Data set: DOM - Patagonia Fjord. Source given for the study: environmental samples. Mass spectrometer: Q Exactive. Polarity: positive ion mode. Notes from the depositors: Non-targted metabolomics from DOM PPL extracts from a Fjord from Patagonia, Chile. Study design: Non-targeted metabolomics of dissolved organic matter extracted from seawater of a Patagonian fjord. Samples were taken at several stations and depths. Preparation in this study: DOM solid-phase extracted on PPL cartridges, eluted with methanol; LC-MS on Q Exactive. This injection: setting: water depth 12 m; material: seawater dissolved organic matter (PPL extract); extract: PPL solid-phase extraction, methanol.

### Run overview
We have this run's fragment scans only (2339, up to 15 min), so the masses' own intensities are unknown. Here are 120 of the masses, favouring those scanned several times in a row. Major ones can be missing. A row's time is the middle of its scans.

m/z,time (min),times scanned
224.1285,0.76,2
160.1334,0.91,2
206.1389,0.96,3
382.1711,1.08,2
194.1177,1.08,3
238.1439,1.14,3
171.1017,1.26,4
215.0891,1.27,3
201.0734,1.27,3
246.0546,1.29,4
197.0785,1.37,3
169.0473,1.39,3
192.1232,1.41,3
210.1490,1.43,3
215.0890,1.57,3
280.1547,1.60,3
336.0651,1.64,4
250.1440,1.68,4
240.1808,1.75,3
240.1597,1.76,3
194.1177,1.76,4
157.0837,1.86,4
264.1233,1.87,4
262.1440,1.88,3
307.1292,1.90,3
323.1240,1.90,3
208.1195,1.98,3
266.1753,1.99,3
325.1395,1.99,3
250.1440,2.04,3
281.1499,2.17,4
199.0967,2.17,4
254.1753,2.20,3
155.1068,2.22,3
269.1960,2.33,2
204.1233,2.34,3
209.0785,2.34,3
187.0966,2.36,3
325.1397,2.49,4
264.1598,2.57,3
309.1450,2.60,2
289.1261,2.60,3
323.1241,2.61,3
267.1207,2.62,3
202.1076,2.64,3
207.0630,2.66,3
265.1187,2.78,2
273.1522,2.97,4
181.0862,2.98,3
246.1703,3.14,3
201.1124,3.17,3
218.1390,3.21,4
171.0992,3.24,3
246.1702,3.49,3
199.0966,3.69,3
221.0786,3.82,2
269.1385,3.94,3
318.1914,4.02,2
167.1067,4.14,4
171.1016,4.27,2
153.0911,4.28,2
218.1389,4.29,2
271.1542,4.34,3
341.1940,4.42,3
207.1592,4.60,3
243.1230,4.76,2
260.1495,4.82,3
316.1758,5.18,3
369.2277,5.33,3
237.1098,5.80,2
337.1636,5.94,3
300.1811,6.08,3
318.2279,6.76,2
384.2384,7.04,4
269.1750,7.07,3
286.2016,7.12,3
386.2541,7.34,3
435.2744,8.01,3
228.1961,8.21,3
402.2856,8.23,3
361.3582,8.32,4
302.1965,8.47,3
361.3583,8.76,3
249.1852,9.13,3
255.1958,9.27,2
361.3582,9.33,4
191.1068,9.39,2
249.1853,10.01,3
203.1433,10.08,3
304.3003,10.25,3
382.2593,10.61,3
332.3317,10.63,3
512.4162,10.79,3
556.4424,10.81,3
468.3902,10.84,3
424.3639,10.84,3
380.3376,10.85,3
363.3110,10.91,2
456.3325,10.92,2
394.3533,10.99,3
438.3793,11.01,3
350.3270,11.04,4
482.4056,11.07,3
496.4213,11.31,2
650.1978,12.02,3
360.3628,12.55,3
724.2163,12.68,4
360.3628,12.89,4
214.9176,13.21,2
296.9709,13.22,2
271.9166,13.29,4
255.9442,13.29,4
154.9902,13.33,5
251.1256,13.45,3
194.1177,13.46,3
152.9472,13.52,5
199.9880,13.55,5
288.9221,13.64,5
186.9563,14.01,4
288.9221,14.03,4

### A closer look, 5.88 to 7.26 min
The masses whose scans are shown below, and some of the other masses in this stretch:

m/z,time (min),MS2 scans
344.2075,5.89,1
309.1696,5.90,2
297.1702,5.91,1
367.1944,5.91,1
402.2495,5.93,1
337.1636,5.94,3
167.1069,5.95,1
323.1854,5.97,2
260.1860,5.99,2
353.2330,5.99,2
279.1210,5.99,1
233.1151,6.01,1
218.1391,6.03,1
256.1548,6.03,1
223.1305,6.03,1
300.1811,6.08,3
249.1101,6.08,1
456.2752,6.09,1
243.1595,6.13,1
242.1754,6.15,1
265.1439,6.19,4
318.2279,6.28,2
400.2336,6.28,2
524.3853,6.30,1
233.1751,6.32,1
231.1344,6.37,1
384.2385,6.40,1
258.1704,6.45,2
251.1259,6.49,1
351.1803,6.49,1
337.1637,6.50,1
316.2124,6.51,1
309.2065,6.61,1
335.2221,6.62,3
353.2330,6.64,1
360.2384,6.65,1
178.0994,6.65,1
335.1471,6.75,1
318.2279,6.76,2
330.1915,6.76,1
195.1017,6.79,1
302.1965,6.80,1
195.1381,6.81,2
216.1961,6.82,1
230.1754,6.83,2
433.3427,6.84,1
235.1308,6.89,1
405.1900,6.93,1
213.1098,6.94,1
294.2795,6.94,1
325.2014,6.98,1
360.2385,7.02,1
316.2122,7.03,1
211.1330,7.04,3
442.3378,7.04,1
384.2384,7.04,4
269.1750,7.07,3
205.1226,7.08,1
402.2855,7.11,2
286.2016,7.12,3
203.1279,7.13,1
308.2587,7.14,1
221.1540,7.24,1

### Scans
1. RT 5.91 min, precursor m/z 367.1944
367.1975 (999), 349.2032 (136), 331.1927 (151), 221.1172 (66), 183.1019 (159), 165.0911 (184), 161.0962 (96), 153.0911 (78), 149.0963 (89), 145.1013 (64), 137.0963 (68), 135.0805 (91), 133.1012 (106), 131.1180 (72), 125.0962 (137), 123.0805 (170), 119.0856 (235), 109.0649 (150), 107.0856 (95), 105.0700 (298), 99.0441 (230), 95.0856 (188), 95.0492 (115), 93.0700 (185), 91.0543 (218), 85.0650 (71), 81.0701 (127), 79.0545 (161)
Low-mass fragments fit 165.0911 C10H13O2+, 153.0911 C9H13O2+, 145.1013 C11H13+, 137.0963 C9H13O+, 131.1180 C6H15N2O+, 125.0962 C8H13O+, 119.0856 C9H11+, 109.0649 C7H9O+, 107.0856 C8H11+, 105.0700 C8H9+, 99.0441 C5H7O2+, 95.0856 C7H11+, 95.0492 C6H7O+, 93.0700 C7H9+, 91.0543 C7H7+, 85.0650 C5H9O+, 81.0701 C6H9+, 79.0545 C6H7+.

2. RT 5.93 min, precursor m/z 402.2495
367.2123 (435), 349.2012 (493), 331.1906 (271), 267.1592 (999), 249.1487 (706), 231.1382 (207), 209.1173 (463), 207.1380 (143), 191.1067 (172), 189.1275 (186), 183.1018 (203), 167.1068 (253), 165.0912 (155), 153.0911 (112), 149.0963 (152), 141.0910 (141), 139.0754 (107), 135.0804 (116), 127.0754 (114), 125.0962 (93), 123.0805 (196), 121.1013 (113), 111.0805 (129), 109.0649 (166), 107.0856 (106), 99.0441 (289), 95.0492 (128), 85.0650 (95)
Likely formula C20H32O7 ([M+NH4]+, ion C20H36NO7+). Confidence 0.85.
Peak assignments: 367.2123 C20H31O6+ (H2O + NH3 lost); 349.2012 C20H29O5+ (2 H2O + NH3 lost); 331.1906 C20H27O4+; 267.1592 C15H23O4+ (C5H13NO3 lost); 209.1173 C12H17O3+ (C8H19NO4 lost); 207.1380 C13H19O2+ (C7H17NO5 lost); 191.1067 C12H15O2+; 189.1275 C13H17O+; 183.1018 C10H15O3+; 167.1068 C10H15O2+; 165.0912 C10H13O2+; 153.0911 C9H13O2+; 141.0910 C8H13O2+; 139.0754 C8H11O2+; 127.0754 C7H11O2+; 125.0962 C8H13O+; 111.0805 C7H11O+; 109.0649 C7H9O+; 107.0856 C8H11+; 99.0441 C5H7O2+; 95.0492 C6H7O+; 85.0650 C5H9O+

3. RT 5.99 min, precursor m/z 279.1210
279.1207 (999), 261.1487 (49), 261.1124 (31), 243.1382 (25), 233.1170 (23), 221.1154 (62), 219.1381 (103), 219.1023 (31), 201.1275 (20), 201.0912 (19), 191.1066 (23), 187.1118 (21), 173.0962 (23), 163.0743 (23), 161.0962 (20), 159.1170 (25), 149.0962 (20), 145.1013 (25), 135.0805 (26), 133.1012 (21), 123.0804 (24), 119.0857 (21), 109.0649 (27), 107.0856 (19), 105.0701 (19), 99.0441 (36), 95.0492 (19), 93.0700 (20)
Tentative composition C13H20NaO5+. Another ion of the same compound would help confirm this. Confidence 0.86.
Peak assignments: 279.1207 C13H20NaO5+ precursor; 221.1154 C11H18NaO3+ (C2H2O2 lost); 219.1023 C13H15O3+; 201.0912 C13H13O2+; 191.1066 C12H15O2+; 187.1118 C13H15O+; 173.0962 C12H13O+; 161.0962 C11H13O+; 159.1170 C12H15+; 145.1013 C11H13+; 119.0857 C9H11+ (C4H9NaO5 lost); 109.0649 C7H9O+ (C6H11NaO4 lost); 107.0856 C8H11+ (C5H9NaO5 lost); 105.0701 C8H9+ (C5H11NaO5 lost); 99.0441 C5H7O2+ (C8H13NaO3 lost); 95.0492 C6H7O+ (C7H13NaO4 lost); 93.0700 C7H9+ (C6H11NaO5 lost)

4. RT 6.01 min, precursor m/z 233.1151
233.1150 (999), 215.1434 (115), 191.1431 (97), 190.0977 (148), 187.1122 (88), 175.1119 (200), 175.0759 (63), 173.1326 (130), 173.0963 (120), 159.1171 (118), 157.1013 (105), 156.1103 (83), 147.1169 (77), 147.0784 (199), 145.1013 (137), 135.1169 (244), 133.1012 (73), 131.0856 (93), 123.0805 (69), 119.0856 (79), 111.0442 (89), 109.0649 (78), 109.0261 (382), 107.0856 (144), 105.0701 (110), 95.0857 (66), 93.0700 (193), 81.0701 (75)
Likely formula C12H18O3 ([M+Na]+, ion C12H18NaO3+). Confidence 0.82.
Peak assignments: 233.1150 C12H18NaO3+ precursor; 175.1119 C12H15O+; 173.0963 C12H13O+; 159.1171 C12H15+; 157.1013 C12H13+; 147.1169 C11H15+ (CH3NaO3 lost); 147.0784 C8H12NaO+ (C4H6O2 lost); 145.1013 C11H13+; 135.1169 C10H15+ (C2H3NaO3 lost); 131.0856 C10H11+; 119.0856 C9H11+ (C3H7NaO3 lost); 111.0442 C6H7O2+ (C6H11NaO lost); 109.0649 C7H9O+ (C5H9NaO2 lost); 109.0261 C4H6NaO2+ (C8H12O lost); 107.0856 C8H11+ (C4H7NaO3 lost); 105.0701 C8H9+ (C4H9NaO3 lost); 95.0857 C7H11+ (C5H7NaO3 lost); 93.0700 C7H9+ (C5H9NaO3 lost); 81.0701 C6H9+ (C6H9NaO3 lost)

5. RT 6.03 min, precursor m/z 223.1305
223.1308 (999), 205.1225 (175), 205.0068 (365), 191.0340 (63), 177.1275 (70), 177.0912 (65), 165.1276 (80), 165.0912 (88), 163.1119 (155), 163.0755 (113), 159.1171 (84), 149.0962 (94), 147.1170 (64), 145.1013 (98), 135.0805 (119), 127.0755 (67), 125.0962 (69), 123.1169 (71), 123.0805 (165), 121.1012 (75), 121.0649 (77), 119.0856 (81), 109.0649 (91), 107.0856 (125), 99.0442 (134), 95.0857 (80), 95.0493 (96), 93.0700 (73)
Low-mass fragments fit 165.0912 C10H13O2+, 127.0755 C7H11O2+, 125.0962 C8H13O+, 123.1169 C9H15+, 99.0442 C5H7O2+, 95.0857 C7H11+.

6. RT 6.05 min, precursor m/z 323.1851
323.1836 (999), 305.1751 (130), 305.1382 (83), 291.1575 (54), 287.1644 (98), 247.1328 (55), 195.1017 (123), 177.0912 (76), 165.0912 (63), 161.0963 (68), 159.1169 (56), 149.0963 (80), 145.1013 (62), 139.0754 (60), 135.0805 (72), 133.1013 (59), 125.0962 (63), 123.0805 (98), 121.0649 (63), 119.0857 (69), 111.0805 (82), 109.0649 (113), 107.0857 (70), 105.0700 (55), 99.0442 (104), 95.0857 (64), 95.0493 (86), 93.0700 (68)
Composition C18H27O5+; not identified further. A better scan would help confirm this. Confidence 0.95.
Peak assignments: 323.1836 C18H27O5+ precursor; 305.1751 C18H25O4+ (H2O lost); 287.1644 C18H23O3+ (2 H2O lost); 247.1328 C15H19O3+ (C3H8O2 lost); 195.1017 C11H15O3+ (C7H12O2 lost); 177.0912 C11H13O2+ (C7H14O3 lost); 165.0912 C10H13O2+ (C8H14O3 lost); 161.0963 C11H13O+ (C7H14O4 lost); 159.1169 C12H15+ (C6H12O5 lost); 145.1013 C11H13+ (C7H14O5 lost); 139.0754 C8H11O2+ (C10H16O3 lost); 125.0962 C8H13O+ (C10H14O4 lost); 121.0649 C8H9O+; 119.0857 C9H11+; 111.0805 C7H11O+; 109.0649 C7H9O+; 107.0857 C8H11+; 105.0700 C8H9+; 99.0442 C5H7O2+; 95.0857 C7H11+; 95.0493 C6H7O+; 93.0700 C7H9+

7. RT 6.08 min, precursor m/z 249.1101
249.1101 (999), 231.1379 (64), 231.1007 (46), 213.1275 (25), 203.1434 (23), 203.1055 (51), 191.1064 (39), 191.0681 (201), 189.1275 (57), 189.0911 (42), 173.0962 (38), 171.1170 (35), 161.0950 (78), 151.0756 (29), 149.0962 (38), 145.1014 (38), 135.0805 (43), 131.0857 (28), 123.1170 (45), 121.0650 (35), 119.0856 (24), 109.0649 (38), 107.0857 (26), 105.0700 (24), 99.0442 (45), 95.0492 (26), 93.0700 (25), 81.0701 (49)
Likely formula C12H18O4 ([M+Na]+, ion C12H18NaO4+). Another ion of the same compound would help confirm this. Confidence 0.80.
Peak assignments: 249.1101 C12H18NaO4+ precursor; 191.1064 C12H15O2+; 191.0681 C9H12NaO3+ (C3H6O lost); 189.0911 C12H13O2+; 173.0962 C12H13O+; 151.0756 C9H11O2+ (C3H7NaO2 lost); 145.1014 C11H13+; 131.0857 C10H11+; 123.1170 C9H15+ (C3H3NaO4 lost); 121.0650 C8H9O+ (C4H9NaO3 lost); 119.0856 C9H11+ (C3H7NaO4 lost); 109.0649 C7H9O+ (C5H9NaO3 lost); 107.0857 C8H11+ (C4H7NaO4 lost); 105.0700 C8H9+ (C4H9NaO4 lost); 99.0442 C5H7O2+ (C7H11NaO2 lost); 95.0492 C6H7O+ (C6H11NaO3 lost); 93.0700 C7H9+ (C5H9NaO4 lost); 81.0701 C6H9+ (C6H9NaO4 lost)

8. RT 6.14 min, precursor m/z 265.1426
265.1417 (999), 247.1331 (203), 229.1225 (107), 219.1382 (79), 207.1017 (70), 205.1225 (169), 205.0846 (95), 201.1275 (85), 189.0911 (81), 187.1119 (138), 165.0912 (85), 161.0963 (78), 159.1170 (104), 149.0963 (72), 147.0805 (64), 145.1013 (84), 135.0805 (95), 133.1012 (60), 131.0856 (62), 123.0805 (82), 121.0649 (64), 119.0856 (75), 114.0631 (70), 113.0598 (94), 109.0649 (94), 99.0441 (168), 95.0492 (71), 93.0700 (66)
Mass differences fit C6H10O4 to 119.0856. Low-mass fragments fit 165.0912 C10H13O2+, 159.1170 C12H15+, 145.1013 C11H13+, 131.0856 C10H11+, 121.0649 C8H9O+, 119.0856 C9H11+, 113.0598 C6H9O2+, 109.0649 C7H9O+, 99.0441 C5H7O2+, 95.0492 C6H7O+, 93.0700 C7H9+.

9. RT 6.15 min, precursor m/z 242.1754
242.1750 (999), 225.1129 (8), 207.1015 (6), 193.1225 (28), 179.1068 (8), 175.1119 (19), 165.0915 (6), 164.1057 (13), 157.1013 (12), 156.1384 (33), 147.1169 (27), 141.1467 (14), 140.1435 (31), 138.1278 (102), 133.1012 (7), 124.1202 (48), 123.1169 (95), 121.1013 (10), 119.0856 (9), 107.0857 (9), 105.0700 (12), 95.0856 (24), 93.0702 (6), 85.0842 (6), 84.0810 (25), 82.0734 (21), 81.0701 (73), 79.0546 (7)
Likely formula C13H23NO3 ([M+H]+, ion C13H24NO3+). Confidence 0.83.
Peak assignments: 242.1750 C13H24NO3+ precursor; 193.1225 C12H17O2+; 179.1068 C11H15O2+; 175.1119 C12H15O+; 165.0915 C10H13O2+; 157.1013 C12H13+; 156.1384 C9H18NO+ (C4H6O2 lost); 147.1169 C11H15+; 140.1435 C9H18N+ (C4H6O3 lost); 138.1278 C9H16N+ (C4H8O3 lost); 123.1169 C9H15+ (C4H9NO3 lost); 119.0856 C9H11+; 107.0857 C8H11+ (C5H13NO3 lost); 105.0700 C8H9+; 95.0856 C7H11+ (C6H13NO3 lost); 93.0702 C7H9+ (C6H15NO3 lost); 84.0810 C5H10N+ (C8H14O3 lost); 81.0701 C6H9+ (C7H15NO3 lost); 79.0546 C6H7+ (C7H17NO3 lost)
Possible structures for C13H23NO3 [M+H]+ (probability): CC1(C)CC(OC(=O)C2CC2)CC(C)(C)N1O 10%; C=C(C)C(=O)OC1CC(C)(C)N(O)C(C)(C)C1 5%; other 85%

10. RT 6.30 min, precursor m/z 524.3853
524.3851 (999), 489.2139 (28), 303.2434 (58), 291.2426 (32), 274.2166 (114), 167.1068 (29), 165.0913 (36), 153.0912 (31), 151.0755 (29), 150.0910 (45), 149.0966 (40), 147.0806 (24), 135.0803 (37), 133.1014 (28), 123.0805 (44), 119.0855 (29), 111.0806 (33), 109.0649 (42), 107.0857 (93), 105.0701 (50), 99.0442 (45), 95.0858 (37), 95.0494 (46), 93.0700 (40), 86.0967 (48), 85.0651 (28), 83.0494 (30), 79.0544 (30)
Tentative composition C32H50N3O3+. Confidence 0.60.
Peak assignments: 524.3851 C32H50N3O3+ precursor; 303.2434 C19H31N2O+; 291.2426 C18H31N2O+; 274.2166 C18H28NO+; 167.1068 C10H15O2+; 165.0913 C10H13O2+; 153.0912 C9H13O2+; 151.0755 C9H11O2+; 150.0910 C9H12NO+; 147.0806 C10H11O+; 119.0855 C9H11+; 111.0806 C7H11O+; 109.0649 C7H9O+; 107.0857 C8H11+; 105.0701 C8H9+; 99.0442 C5H7O2+; 95.0858 C7H11+; 95.0494 C6H7O+; 93.0700 C7H9+; 86.0967 C5H12N+; 85.0651 C5H9O+; 83.0494 C5H7O+; 79.0544 C6H7+

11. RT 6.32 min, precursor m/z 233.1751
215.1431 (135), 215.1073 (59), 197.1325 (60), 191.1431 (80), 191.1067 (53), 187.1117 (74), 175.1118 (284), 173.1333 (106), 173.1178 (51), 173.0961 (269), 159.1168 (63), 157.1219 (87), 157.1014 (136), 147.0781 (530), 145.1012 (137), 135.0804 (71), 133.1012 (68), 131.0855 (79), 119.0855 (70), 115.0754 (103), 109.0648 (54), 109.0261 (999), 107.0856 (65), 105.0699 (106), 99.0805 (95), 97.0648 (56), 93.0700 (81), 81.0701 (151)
Tentative composition C12H25O4+. This spectrum alone may not be enough to confirm it.

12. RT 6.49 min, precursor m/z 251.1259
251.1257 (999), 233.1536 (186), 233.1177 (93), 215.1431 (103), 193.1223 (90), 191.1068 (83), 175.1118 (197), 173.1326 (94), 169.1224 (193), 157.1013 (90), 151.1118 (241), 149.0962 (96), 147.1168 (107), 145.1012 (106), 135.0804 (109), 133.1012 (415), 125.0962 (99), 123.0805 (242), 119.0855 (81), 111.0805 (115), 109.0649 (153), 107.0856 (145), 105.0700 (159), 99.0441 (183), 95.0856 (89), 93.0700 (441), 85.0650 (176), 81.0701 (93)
Likely formula C12H20O4 ([M+Na]+, ion C12H20NaO4+). Confidence 0.84.
Peak assignments: 251.1257 C12H20NaO4+ precursor; 193.1223 C12H17O2+; 191.1068 C12H15O2+; 175.1118 C12H15O+; 169.1224 C10H17O2+ (C2H3NaO2 lost); 157.1013 C12H13+; 151.1118 C10H15O+ (C2H5NaO3 lost); 147.1168 C11H15+; 145.1012 C11H13+; 125.0962 C8H13O+ (C4H7NaO3 lost); 119.0855 C9H11+; 111.0805 C7H11O+ (C5H9NaO3 lost); 109.0649 C7H9O+ (C5H11NaO3 lost); 107.0856 C8H11+ (C4H9NaO4 lost); 105.0700 C8H9+; 99.0441 C5H7O2+ (C7H13NaO2 lost); 95.0856 C7H11+ (C5H9NaO4 lost); 93.0700 C7H9+ (C5H11NaO4 lost); 85.0650 C5H9O+ (C7H11NaO3 lost); 81.0701 C6H9+ (C6H11NaO4 lost)

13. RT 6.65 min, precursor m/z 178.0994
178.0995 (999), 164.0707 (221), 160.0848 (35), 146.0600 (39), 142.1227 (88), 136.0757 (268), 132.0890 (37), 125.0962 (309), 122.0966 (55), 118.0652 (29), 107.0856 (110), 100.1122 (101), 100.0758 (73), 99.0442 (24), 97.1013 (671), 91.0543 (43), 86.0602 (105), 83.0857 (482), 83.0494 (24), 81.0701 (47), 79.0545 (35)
Tentatively 8-chlorooctanamide, NC(=O)CCCCCCCCl (C8H16ClNO, [M+H]+). Confidence 0.62.
Peak assignments: 178.0995 C8H17ClNO+ precursor; 142.1227 C8H16NO+ (HCl lost); 100.1122 C6H14N+ (C2H3ClO lost); 100.0758 C5H10NO+ (C3H7Cl lost); 97.1013 C7H13+ (CH4ClNO lost); 86.0602 C4H8NO+ (C4H9Cl lost); 83.0857 C6H11+ (C2H6ClNO lost); 81.0701 C6H9+; 79.0545 C6H7+
Possible structures for C8H16ClNO [M+H]+ (probability): 8-chlorooctanamide, NC(=O)CCCCCCCCl 62%; other 38%

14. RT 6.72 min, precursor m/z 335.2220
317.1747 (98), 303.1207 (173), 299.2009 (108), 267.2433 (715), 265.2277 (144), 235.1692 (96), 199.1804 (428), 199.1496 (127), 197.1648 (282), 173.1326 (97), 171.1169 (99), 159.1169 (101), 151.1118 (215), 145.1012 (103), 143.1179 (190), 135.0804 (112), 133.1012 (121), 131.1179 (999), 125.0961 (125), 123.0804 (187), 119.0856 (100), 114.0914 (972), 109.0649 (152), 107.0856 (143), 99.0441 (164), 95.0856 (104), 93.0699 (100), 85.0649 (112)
Tentative composition C20H31O4+.

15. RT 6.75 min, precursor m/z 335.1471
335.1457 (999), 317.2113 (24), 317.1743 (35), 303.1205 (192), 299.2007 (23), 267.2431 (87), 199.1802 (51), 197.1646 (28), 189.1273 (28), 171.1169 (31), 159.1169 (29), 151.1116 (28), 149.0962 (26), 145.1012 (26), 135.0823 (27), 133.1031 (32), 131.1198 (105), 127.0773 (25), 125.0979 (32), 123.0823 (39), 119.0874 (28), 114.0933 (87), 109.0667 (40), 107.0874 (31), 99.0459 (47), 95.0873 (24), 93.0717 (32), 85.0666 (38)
Composition C16H24NaO6+; not identified further. Another ion of the same compound would help confirm this.

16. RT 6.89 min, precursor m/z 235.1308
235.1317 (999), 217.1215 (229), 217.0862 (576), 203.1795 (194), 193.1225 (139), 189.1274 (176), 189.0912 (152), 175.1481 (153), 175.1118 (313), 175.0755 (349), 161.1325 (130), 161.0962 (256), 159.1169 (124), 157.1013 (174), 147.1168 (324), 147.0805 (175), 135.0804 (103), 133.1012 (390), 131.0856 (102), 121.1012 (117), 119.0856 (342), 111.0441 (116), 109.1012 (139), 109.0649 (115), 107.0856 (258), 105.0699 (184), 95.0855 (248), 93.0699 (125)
Likely formula C12H20O3 ([M+Na]+, ion C12H20NaO3+). A better scan would help confirm this. Confidence 0.81.
Peak assignments: 235.1317 C12H20NaO3+ precursor; 193.1225 C12H17O2+; 175.1118 C12H15O+; 161.1325 C12H17+; 161.0962 C11H13O+; 159.1169 C12H15+; 157.1013 C12H13+; 147.1168 C11H15+; 147.0805 C10H11O+; 131.0856 C10H11+; 119.0856 C9H11+; 111.0441 C6H7O2+ (C6H13NaO lost); 109.1012 C8H13+ (C4H7NaO3 lost); 109.0649 C7H9O+ (C5H11NaO2 lost); 107.0856 C8H11+ (C4H9NaO3 lost); 105.0699 C8H9+; 95.0855 C7H11+ (C5H9NaO3 lost); 93.0699 C7H9+ (C5H11NaO3 lost)

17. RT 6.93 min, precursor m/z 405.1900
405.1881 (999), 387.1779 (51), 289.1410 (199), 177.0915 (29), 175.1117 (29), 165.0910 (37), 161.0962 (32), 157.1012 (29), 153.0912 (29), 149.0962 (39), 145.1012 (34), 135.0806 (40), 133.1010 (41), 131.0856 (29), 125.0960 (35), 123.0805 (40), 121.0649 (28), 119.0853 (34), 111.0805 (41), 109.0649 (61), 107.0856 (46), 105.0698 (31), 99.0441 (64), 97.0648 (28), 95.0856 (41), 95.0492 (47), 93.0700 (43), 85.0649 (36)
Low-mass fragments fit 165.0910 C10H13O2+, 157.1012 C12H13+, 153.0912 C9H13O2+, 145.1012 C11H13+, 131.0856 C10H11+, 125.0960 C8H13O+, 121.0649 C8H9O+, 119.0853 C9H11+, 111.0805 C7H11O+, 109.0649 C7H9O+, 107.0856 C8H11+, 105.0698 C8H9+, 99.0441 C5H7O2+, 97.0648 C6H9O+, 95.0856 C7H11+, 95.0492 C6H7O+, 93.0700 C7H9+, 85.0649 C5H9O+. Ranked ion formulas (unconfirmed): C20H30NaO7+, score 0.27. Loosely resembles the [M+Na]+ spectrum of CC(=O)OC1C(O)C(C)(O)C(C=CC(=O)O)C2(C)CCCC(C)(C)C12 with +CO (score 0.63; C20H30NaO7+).

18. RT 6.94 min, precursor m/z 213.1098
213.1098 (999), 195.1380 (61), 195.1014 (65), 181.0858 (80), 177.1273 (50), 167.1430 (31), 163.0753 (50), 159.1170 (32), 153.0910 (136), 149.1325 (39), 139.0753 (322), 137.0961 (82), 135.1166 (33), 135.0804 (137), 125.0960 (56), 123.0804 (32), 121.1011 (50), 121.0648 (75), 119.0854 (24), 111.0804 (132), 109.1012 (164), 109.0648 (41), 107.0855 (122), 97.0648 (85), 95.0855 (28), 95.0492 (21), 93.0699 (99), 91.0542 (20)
Tentative composition C9H18NaO4+. Confidence 0.64.
Peak assignments: 213.1098 C9H18NaO4+ precursor; 153.0910 C9H13O2+; 139.0753 C8H11O2+; 137.0961 C9H13O+; 125.0960 C8H13O+; 121.0648 C8H9O+; 119.0854 C9H11+; 111.0804 C7H11O+; 109.1012 C8H13+; 109.0648 C7H9O+; 107.0855 C8H11+; 97.0648 C6H9O+; 95.0855 C7H11+; 95.0492 C6H7O+; 93.0699 C7H9+; 91.0542 C7H7+

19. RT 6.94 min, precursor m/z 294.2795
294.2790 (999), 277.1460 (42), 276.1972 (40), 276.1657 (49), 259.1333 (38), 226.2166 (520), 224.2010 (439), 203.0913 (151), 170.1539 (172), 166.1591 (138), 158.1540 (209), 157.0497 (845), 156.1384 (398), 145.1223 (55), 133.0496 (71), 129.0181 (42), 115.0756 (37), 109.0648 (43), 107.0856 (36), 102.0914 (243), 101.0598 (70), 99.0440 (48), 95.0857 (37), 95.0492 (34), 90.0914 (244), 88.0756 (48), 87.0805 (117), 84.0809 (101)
Mass differences fit C5H8 to 226.2166. Low-mass fragments fit 170.1539 C10H20NO+, 166.1591 C11H20N+, 158.1540 C9H20NO+, 156.1384 C9H18NO+, 109.0648 C7H9O+, 102.0914 C5H12NO+, 90.0914 C4H12NO+, 88.0756 C4H10NO+, 87.0805 C5H11O+, 84.0809 C5H10N+.

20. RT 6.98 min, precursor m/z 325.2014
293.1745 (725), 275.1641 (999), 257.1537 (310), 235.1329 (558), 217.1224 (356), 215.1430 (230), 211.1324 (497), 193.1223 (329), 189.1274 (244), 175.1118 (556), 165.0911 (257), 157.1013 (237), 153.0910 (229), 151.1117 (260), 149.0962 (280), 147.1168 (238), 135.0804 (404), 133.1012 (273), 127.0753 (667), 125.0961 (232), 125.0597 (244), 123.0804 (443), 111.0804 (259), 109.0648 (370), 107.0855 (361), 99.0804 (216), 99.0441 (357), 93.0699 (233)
Tentative composition C18H29O5+. Confidence 0.82.
Peak assignments: 293.1745 C17H25O4+ (CH4O lost); 275.1641 C17H23O3+; 257.1537 C17H21O2+; 235.1329 C14H19O3+ (C4H10O2 lost); 215.1430 C15H19O+; 211.1324 C12H19O3+ (C6H10O2 lost); 193.1223 C12H17O2+ (C6H12O3 lost); 189.1274 C13H17O+ (C5H12O4 lost); 175.1118 C12H15O+ (C6H14O4 lost); 165.0911 C10H13O2+ (C8H16O3 lost); 157.1013 C12H13+; 153.0910 C9H13O2+ (C9H16O3 lost); 151.1117 C10H15O+ (C8H14O4 lost); 147.1168 C11H15+ (C7H14O5 lost); 127.0753 C7H11O2+ (C11H18O3 lost); 125.0961 C8H13O+; 125.0597 C7H9O2+; 111.0804 C7H11O+; 109.0648 C7H9O+; 107.0855 C8H11+; 99.0804 C6H11O+; 99.0441 C5H7O2+; 93.0699 C7H9+

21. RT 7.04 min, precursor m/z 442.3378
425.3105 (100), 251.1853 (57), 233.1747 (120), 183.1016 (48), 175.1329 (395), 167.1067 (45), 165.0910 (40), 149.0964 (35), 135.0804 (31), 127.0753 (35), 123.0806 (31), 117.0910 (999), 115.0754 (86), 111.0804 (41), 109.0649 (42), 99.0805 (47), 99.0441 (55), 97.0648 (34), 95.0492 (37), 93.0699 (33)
[M+NH4]+ of C21H44O8; probably PPG (7), CC(O)COC(C)COC(C)COC(C)COC(C)COC(C)COC(C)CO or a near isomer. Confidence 0.79.
Peak assignments: 425.3105 C21H45O8+ (NH3 lost); 251.1853 C12H27O5+ (C9H21NO3 lost); 233.1747 C12H25O4+; 183.1016 C10H15O3+; 175.1329 C9H19O3+; 167.1067 C10H15O2+; 117.0910 C6H13O2+; 115.0754 C6H11O2+; 111.0804 C7H11O+; 109.0649 C7H9O+; 99.0805 C6H11O+; 99.0441 C5H7O2+
Possible structures for C21H44O8 [M+NH4]+ (probability): PPG (7), CC(O)COC(C)COC(C)COC(C)COC(C)COC(C)COC(C)CO 44%; OCCCOCCCOCCCOCCCOCCCOCCCOCCCO 10%; CC(O)COCC(C)OCC(C)OCC(C)OCC(C)OCC(C)OCC(C)O 7%; other 39%

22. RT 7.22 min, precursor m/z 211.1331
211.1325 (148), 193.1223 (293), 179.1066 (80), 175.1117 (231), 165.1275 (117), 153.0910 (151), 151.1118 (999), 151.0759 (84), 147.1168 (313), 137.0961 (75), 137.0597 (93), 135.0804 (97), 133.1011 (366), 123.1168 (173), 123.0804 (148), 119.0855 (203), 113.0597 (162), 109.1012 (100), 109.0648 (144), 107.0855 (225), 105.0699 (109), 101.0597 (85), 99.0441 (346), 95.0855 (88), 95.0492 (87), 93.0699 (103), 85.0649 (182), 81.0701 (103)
Likely Jasmonic acid, CCC=CCC1C(=O)CCC1CC(=O)O (C12H18O3, [M+H]+). Confidence 0.80.
Peak assignments: 211.1325 C12H19O3+ precursor; 193.1223 C12H17O2+ (H2O lost); 179.1066 C11H15O2+ (CH4O lost); 175.1117 C12H15O+ (2 H2O lost); 165.1275 C11H17O+ (CH2O2 lost); 153.0910 C9H13O2+ (C3H6O lost); 151.1118 C10H15O+ (C2H4O2 lost); 151.0759 C9H11O2+ (C3H8O lost); 147.1168 C11H15+ (CH2O2 + H2O lost); 137.0961 C9H13O+ (C3H6O2 lost); 137.0597 C8H9O2+ (C4H10O lost); 123.1168 C9H15+ (C3H4O3 lost); 119.0855 C9H11+ (C3H8O3 lost); 113.0597 C6H9O2+ (C6H10O lost); 109.1012 C8H13+ (C4H6O3 lost); 109.0648 C7H9O+ (C5H10O2 lost); 107.0855 C8H11+ (C4H8O3 lost); 105.0699 C8H9+ (C4H10O3 lost); 101.0597 C5H9O2+ (C7H10O lost); 99.0441 C5H7O2+ (C7H12O lost); 95.0855 C7H11+ (C5H8O3 lost); 95.0492 C6H7O+ (C6H12O2 lost); 93.0699 C7H9+ (C5H10O3 lost); 85.0649 C5H9O+ (C7H10O2 lost); 81.0701 C6H9+ (C6H10O3 lost)
Possible structures for C12H18O3 [M+H]+ (probability): Jasmonic acid, CCC=CCC1C(=O)CCC1CC(=O)O 80%; other 20%

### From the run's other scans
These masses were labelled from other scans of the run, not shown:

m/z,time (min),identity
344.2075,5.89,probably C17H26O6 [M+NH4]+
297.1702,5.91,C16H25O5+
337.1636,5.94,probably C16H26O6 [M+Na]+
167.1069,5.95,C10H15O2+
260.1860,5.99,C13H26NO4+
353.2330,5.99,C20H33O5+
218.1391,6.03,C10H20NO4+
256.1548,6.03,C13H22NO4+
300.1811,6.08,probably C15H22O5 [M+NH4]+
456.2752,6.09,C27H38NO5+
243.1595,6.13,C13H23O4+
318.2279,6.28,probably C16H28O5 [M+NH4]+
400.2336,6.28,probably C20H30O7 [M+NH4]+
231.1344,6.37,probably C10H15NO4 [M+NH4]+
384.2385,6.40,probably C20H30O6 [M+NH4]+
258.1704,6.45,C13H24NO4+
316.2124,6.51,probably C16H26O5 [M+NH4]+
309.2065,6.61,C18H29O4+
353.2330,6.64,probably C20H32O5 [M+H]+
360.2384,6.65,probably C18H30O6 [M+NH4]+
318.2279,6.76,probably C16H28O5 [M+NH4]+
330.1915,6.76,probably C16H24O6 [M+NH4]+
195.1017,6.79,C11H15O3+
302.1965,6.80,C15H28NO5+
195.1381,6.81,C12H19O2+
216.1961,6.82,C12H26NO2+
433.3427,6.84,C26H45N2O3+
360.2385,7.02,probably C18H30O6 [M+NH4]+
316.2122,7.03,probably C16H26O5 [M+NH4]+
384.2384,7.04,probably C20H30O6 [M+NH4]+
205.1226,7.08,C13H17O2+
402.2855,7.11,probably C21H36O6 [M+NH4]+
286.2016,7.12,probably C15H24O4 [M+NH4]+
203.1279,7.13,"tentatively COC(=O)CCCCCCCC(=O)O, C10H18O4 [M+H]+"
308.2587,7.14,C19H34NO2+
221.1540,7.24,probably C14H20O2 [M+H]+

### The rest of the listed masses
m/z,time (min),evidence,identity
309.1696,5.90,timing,probably [M+H-H2O]+ of the molecule that gives 344.2075 (C17H26O6)
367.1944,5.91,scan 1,unknown
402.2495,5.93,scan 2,probably C20H32O7 [M+NH4]+
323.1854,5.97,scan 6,probably C18H27O5+
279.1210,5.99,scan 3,tentatively C13H20NaO5+
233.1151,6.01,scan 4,probably C12H18O3 [M+Na]+
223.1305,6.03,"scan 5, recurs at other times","unknown (perhaps background, or a peak's tail)"
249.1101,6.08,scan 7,probably C12H18O4 [M+Na]+
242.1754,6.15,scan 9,probably C13H23NO3 [M+H]+
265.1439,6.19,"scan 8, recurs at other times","unknown (perhaps background, or a peak's tail)"
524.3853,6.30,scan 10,tentatively C32H50N3O3+
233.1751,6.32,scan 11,tentatively C12H25O4+
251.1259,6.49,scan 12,probably C12H20O4 [M+Na]+
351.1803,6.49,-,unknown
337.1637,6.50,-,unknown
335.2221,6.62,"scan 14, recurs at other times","tentatively C20H31O4+ (perhaps background, or a peak's tail)"
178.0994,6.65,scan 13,"tentatively 8-chlorooctanamide, C8H16ClNO [M+H]+"
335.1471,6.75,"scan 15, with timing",probably [M+Na]+ of the molecule that gives 330.1915 (C16H24O6)
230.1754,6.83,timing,probably [M+NH4]+ of the molecule that gives 235.1308 (C12H20O3)
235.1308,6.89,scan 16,probably C12H20O3 [M+Na]+
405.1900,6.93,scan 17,unknown
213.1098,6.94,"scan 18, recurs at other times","tentatively C9H18NaO4+ (perhaps background, or a peak's tail)"
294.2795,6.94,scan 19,unknown
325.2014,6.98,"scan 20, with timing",probably [M+H-H2O]+ of the molecule that gives 360.2385 (C18H30O6)
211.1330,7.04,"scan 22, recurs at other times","likely Jasmonic acid, C12H18O3 [M+H]+ (perhaps background, or a peak's tail)"
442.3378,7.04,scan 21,"likely PPG (7) or an isomer, C21H44O8 [M+NH4]+, usually a lab contaminant"
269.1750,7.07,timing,probably [M+H]+ of the molecule that gives 286.2016 (C15H24O4)

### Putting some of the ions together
- At 5.89 min, 2 masses probably come from one molecule, C17H26O6: 344.2075 [M+NH4]+ and 309.1696 [M+H-H2O]+.
- At 6.76 min, 2 masses probably come from one molecule, C16H24O6: 330.1915 [M+NH4]+ and 335.1471 [M+Na]+.
- At 6.89 min, 2 masses probably come from one molecule, C12H20O3: 235.1308 [M+Na]+ and 230.1754 [M+NH4]+.
- At 7.02 min, 2 masses probably come from one molecule, C18H30O6: 360.2385 [M+NH4]+ and 325.2014 [M+H-H2O]+.
- At 7.12 min, 2 masses probably come from one molecule, C15H24O4: 286.2016 [M+NH4]+ and 269.1750 [M+H]+.